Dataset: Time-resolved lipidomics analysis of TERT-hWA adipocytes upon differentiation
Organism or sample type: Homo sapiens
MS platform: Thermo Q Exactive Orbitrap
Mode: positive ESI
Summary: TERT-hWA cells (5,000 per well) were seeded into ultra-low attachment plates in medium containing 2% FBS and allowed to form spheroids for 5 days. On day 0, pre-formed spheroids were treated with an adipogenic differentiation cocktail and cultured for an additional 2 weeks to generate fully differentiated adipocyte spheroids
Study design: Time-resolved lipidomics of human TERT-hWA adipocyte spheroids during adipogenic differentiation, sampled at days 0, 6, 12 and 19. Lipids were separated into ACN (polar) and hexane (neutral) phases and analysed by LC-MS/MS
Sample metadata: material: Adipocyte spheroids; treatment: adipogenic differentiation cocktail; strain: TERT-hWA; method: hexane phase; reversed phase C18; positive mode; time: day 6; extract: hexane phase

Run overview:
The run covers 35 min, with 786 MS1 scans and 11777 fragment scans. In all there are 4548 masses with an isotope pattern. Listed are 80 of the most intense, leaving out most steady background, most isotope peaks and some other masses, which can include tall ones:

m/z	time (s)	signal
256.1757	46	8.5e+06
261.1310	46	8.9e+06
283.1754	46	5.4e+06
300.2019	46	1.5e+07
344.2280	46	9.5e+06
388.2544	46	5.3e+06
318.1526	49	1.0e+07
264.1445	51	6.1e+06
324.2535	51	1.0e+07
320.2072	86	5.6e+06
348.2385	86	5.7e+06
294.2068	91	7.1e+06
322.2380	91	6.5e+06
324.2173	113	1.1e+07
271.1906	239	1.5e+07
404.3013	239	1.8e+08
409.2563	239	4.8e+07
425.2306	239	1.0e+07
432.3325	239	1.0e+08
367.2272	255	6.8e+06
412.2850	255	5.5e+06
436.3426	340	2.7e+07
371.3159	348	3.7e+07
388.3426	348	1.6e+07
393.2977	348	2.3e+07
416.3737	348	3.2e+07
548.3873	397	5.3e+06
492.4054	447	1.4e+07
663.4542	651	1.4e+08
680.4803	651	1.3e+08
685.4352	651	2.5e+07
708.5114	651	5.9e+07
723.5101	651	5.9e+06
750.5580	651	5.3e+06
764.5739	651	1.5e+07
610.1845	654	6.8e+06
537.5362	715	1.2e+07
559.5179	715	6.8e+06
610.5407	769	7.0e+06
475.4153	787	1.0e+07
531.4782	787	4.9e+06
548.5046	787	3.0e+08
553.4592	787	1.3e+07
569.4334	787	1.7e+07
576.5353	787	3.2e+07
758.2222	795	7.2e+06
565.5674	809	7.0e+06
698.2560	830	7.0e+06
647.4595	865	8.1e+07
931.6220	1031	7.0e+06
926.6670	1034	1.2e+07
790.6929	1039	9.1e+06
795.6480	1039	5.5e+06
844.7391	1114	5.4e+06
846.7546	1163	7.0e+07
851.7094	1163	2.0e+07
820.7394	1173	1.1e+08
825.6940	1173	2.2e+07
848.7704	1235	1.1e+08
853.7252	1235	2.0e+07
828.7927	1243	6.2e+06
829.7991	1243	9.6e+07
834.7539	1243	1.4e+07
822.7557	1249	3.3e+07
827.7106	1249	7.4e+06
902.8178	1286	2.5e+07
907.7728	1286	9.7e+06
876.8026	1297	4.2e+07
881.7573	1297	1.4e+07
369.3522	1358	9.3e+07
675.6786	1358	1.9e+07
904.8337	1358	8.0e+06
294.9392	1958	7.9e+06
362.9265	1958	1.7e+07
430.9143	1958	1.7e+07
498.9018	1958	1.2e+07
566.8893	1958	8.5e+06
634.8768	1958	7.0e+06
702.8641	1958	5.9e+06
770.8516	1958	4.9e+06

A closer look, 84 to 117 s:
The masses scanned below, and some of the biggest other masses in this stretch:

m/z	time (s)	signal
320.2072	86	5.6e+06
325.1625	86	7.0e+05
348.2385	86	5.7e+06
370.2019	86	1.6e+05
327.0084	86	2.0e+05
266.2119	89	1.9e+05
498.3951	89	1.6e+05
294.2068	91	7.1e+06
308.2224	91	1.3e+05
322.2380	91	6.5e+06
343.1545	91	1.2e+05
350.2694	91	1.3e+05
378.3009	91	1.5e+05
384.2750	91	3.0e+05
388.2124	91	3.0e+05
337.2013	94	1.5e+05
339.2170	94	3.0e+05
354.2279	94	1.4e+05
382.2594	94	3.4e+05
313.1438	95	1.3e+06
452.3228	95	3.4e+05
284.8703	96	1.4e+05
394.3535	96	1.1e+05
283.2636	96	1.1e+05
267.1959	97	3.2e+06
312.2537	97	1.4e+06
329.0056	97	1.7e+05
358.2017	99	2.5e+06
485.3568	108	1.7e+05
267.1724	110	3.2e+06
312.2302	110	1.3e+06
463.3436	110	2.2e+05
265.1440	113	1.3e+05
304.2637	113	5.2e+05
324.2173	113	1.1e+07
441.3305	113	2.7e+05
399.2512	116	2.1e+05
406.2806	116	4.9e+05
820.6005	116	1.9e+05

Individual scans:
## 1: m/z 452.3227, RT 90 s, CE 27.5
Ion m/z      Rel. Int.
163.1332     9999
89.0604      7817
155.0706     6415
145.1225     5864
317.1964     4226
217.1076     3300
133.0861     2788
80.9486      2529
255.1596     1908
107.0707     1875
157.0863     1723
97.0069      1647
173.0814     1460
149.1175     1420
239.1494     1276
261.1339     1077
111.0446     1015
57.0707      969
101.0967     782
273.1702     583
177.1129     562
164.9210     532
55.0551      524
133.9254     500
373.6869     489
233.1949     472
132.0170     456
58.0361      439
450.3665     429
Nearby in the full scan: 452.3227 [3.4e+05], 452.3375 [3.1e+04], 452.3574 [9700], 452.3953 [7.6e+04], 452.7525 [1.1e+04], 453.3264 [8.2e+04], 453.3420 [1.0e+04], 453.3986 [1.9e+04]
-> Likely Bis[2-(2-butoxyethoxy)ethyl] hexandioate, CCCCOCCOCCOC(=O)CCCCC(=O)OCCOCCOCCCC (C22H42O8, [M+NH4]+). (p = 0.71).
Structure candidates for C22H42O8 [M+NH4]+, most likely first:
Bis[2-(2-butoxyethoxy)ethyl] hexandioate, CCCCOCCOCCOC(=O)CCCCC(=O)OCCOCCOCCCC (0.71)
something else (0.29)
Fragment ions:
239.1494: C10H23O6+
217.1076: C10H17O5+
177.1129: C8H17O4+
173.0814: C8H13O4+
163.1332: C8H19O3+
157.0863: C8H13O3+
155.0706: C8H11O3+
149.1175: C7H17O3+
145.1225: C8H17O2+
133.0861: C6H13O3+
111.0446: C6H7O2+
107.0707: C4H11O3+
101.0967: C6H13O+
89.0604: C4H9O2+
57.0707: C4H9+
55.0551: C4H7+

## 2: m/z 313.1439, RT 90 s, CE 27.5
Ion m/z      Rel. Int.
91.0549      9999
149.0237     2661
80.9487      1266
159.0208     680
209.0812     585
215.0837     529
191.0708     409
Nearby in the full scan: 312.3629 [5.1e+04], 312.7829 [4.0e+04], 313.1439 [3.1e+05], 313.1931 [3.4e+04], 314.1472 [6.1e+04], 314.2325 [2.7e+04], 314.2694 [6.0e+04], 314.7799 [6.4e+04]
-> Likely Benzyl butyl phthalate, CCCCOC(=O)c1ccccc1C(=O)OCc1ccccc1 or a close isomer (C19H20O4, [M+H]+). (p = 0.82).
Fragment ions:
209.0812: C11H13O4+
191.0708: C11H11O3+
149.0237: C8H5O3+
91.0549: C7H7+

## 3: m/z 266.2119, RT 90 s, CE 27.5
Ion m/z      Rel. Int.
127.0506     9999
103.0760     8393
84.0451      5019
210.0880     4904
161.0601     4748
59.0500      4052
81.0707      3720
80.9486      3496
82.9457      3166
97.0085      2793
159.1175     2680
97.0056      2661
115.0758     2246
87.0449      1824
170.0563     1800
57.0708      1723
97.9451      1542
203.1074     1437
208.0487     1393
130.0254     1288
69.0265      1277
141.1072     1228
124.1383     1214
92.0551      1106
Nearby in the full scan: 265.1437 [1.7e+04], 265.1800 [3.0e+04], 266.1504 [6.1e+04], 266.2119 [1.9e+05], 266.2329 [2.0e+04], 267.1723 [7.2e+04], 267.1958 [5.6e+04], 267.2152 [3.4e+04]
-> Small ions: 115.0758 C6H11O2+, 103.0760 C5H11O2+, 87.0449 C4H7O2+, 84.0451 C4H6NO+. Often a marker: 84.0451 (glutamate or glutamine fragment); isomers are possible.

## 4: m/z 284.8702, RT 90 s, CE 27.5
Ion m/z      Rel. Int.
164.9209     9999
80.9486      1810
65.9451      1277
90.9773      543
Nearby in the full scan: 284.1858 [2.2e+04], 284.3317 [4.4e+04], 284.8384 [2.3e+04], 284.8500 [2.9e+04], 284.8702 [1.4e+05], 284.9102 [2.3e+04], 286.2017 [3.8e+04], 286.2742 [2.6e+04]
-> Reads as inorganic or metal-containing ion. (p = 0.80) The spectrum may be mixed.

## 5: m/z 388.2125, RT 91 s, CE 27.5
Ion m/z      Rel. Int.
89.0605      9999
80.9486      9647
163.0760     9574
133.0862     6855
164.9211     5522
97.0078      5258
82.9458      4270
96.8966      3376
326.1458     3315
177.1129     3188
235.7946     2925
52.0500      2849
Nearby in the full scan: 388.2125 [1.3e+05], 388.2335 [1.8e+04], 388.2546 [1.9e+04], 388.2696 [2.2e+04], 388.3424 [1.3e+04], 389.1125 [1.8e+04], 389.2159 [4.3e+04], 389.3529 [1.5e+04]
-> Best ion formula, uncertain: C22H30NO5+. The call may need more than this one scan. Some main peaks are unassigned, so the spectrum may be mixed.

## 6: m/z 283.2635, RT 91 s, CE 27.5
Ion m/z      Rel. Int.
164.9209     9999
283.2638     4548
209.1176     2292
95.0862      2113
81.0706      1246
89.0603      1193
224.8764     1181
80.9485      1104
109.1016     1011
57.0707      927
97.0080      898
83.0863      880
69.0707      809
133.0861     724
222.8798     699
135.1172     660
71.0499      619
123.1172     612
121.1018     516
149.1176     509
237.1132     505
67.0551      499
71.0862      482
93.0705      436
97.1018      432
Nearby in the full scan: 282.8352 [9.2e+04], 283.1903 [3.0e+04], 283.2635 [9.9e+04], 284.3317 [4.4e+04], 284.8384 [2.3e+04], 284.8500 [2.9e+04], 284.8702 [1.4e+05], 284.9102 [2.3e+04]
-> Ion C18H35O2+, likely [M+H]+ of C18H34O2; structure open. Some main peaks are unassigned, so the spectrum may be mixed. The spectrum may be mixed.

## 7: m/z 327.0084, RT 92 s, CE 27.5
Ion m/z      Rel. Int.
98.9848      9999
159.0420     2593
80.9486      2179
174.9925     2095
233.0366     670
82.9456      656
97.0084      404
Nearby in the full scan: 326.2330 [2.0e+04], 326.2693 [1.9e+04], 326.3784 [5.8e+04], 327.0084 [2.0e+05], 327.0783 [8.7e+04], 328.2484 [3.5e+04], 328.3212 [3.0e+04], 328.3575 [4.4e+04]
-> Best ion formula, uncertain: C9H19Cl3O4P+.

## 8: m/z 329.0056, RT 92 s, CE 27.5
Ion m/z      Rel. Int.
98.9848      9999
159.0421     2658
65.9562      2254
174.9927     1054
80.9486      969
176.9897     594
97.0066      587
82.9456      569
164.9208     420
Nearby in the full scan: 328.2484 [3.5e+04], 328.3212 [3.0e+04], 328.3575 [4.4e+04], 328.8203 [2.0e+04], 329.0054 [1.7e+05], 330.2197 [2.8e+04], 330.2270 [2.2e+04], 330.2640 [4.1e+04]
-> Best ion formula, uncertain: C9H19Cl3O4P+. The selected precursor is its M+2 isotope peak.

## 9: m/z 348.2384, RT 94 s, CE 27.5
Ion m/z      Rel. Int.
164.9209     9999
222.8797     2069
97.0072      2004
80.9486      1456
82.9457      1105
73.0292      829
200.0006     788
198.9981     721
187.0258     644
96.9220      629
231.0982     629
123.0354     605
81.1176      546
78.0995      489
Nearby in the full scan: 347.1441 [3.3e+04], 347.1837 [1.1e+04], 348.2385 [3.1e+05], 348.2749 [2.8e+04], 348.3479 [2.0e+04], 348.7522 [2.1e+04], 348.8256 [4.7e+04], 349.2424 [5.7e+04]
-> Best ion formula, uncertain: C17H34NO6+. The call may need more than this one scan. Some main peaks are unassigned, so the spectrum may be mixed.

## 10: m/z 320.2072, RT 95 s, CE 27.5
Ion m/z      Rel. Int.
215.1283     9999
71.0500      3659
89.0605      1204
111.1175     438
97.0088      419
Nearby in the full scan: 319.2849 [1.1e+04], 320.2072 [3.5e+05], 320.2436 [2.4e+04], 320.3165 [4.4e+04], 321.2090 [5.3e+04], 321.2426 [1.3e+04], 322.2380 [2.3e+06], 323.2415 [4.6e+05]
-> Likely Tributyrin (C4:0), CCCC(=O)OCC(COC(=O)CCC)OC(=O)CCC (C15H26O6, [M+NH4]+). (p = 0.79).
Structure candidates for C15H26O6 [M+NH4]+, most likely first:
Tributyrin (C4:0), CCCC(=O)OCC(COC(=O)CCC)OC(=O)CCC (0.79)
2,3-bis(2-methylpropanoyloxy)propyl 2-methylpropanoate, CC(C)C(=O)OCC(COC(=O)C(C)C)OC(=O)C(C)C (0.04)
something else (0.17)
Fragment ions:
215.1283: C11H19O4+
111.1175: C8H15+
89.0605: C4H9O2+
71.0500: C4H7O+

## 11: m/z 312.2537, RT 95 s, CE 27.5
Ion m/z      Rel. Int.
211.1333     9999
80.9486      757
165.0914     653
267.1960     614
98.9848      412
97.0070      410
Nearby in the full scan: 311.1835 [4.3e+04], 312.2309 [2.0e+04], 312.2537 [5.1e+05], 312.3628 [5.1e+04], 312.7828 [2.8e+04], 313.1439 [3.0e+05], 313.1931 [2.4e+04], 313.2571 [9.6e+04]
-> Ion C18H34NO3+, likely [M+NH4]+ of C18H30O3; structure open. (p = 0.73).
Fragment ions:
267.1960: C16H27O3+ (C2H7N lost)
211.1333: C12H19O3+
165.0914: C10H13O2+

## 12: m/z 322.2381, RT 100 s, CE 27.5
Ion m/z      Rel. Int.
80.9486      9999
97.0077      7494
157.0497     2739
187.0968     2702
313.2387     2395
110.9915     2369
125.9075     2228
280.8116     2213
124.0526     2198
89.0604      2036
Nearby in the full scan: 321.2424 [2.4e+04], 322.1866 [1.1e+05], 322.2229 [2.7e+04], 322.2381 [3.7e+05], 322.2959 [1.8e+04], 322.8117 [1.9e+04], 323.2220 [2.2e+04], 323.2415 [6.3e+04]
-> Best ion formula, uncertain: C19H32NO3+. A better scan would help confirm this. Some main peaks are unassigned, so the spectrum may be mixed.

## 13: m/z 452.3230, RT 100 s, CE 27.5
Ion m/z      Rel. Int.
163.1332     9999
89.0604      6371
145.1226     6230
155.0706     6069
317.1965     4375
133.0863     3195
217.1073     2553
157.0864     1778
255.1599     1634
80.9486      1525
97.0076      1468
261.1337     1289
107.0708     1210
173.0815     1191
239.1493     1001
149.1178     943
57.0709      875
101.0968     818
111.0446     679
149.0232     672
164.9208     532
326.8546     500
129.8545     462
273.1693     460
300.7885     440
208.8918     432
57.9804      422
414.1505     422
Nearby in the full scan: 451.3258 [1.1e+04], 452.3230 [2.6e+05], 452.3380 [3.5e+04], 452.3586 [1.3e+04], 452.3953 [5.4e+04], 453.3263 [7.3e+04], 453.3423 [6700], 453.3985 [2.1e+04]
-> Likely Bis[2-(2-butoxyethoxy)ethyl] hexandioate, CCCCOCCOCCOC(=O)CCCCC(=O)OCCOCCOCCCC (C22H42O8, [M+NH4]+). (p = 0.71).
Structure candidates for C22H42O8 [M+NH4]+, most likely first:
Bis[2-(2-butoxyethoxy)ethyl] hexandioate, CCCCOCCOCCOC(=O)CCCCC(=O)OCCOCCOCCCC (0.71)
something else (0.29)
Fragment ions:
239.1493: C10H23O6+
217.1073: C10H17O5+
173.0815: C8H13O4+
163.1332: C8H19O3+
157.0864: C8H13O3+
155.0706: C8H11O3+
149.1178: C7H17O3+
149.0232: C8H5O3+
145.1226: C8H17O2+
133.0863: C6H13O3+
111.0446: C6H7O2+
107.0708: C4H11O3+
101.0968: C6H13O+
89.0604: C4H9O2+
57.0709: C4H9+

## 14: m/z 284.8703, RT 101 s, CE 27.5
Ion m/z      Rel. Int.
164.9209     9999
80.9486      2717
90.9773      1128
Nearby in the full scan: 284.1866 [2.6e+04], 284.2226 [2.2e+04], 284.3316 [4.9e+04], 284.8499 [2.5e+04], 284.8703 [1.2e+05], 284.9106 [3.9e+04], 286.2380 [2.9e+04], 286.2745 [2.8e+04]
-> Reads as inorganic or metal-containing ion. (p = 0.80) The spectrum may be mixed.

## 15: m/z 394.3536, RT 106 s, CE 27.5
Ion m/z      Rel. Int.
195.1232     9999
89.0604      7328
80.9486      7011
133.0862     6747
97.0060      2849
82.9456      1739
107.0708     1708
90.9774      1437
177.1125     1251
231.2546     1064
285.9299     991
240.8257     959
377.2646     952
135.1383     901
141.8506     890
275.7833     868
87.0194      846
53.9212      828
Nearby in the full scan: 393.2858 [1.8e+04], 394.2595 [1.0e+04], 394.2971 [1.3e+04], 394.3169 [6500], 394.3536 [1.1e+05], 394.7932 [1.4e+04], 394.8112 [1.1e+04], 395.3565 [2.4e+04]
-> Ion C21H48NO5+, likely [M+NH4]+ of C21H44O5; structure open. A better scan would help confirm this. (p = 0.91).
Structure candidates for C21H44O5 [M+NH4]+, most likely first:
2-[2-[2-(2-tridecoxyethoxy)ethoxy]ethoxy]ethanol, CCCCCCCCCCCCCOCCOCCOCCOCCO (0.12)
2-[2-[2-(2-tridecan-7-yloxyethoxy)ethoxy]ethoxy]ethanol, CCCCCCC(CCCCCC)OCCOCCOCCOCCO (0.06)
CCCCCCCCCCCC(C)OCCOCCOCCOCCO (in silico) (0.04)
something else (0.78)
Fragment ions:
195.1232: C8H19O5+
107.0708: C4H11O3+

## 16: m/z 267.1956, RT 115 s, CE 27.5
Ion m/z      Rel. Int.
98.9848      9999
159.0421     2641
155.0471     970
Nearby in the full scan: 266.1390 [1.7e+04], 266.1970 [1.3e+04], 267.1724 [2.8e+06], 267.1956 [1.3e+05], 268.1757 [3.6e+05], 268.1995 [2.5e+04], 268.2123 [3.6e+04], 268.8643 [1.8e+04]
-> Best ion formula, uncertain: C16H27O3+. A better scan would help confirm this. Some main peaks are unassigned, so the spectrum may be mixed. The spectrum may be mixed.

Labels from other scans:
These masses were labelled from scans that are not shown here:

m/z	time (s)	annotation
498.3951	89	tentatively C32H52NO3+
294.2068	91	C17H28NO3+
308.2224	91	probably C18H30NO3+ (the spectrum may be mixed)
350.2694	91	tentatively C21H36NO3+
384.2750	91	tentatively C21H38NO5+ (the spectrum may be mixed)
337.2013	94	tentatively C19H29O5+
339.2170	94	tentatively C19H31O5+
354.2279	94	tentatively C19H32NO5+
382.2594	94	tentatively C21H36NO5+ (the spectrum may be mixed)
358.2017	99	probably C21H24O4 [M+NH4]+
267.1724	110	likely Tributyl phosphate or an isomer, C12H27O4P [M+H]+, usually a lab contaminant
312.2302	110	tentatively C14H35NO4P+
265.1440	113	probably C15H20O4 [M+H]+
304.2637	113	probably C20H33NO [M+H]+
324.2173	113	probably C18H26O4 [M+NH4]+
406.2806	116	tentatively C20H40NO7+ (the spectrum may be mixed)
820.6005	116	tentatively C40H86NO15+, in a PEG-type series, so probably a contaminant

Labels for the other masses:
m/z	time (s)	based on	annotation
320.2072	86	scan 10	likely Tributyrin (C4:0), C15H26O6 [M+NH4]+
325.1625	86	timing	probably [M+Na]+ of the molecule that gives 320.2072 (likely Tributyrin (C4:0))
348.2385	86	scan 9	tentatively C17H34NO6+ (the spectrum may be mixed)
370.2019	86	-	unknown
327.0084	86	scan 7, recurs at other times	tentatively C9H19Cl3O4P+ (perhaps background, or a peak's tail)
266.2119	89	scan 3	unknown
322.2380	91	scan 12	tentatively C19H32NO3+ (the spectrum may be mixed)
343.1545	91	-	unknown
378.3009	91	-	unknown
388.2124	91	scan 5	tentatively C22H30NO5+ (the spectrum may be mixed)
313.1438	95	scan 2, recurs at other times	likely Benzyl butyl phthalate or an isomer, C19H20O4 [M+H]+, usually a lab contaminant (perhaps background, or a peak's tail)
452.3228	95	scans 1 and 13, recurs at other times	likely Bis[2-(2-butoxyethoxy)ethyl] hexandioate, C22H42O8 [M+NH4]+, usually a lab contaminant (perhaps background, or a peak's tail)
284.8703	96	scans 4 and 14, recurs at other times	probably an inorganic or metal-containing ion (perhaps background, or a peak's tail)
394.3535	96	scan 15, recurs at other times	probably C21H44O5 [M+NH4]+ (perhaps background, or a peak's tail)
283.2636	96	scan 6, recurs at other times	probably C18H34O2 [M+H]+ (the spectrum may be mixed) (perhaps background, or a peak's tail)
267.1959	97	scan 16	tentatively C16H27O3+ (the spectrum may be mixed)
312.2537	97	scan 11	probably C18H30O3 [M+NH4]+
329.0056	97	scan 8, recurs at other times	perhaps an isotope peak of C9H19Cl3O4P+ (perhaps background, or a peak's tail)
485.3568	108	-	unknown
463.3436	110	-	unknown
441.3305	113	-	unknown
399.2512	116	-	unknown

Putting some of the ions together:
- At 86 s, 2 masses probably come from one molecule, likely Tributyrin (C4:0) (C15H26O6): 320.2072 [M+NH4]+ and 325.1625 [M+Na]+.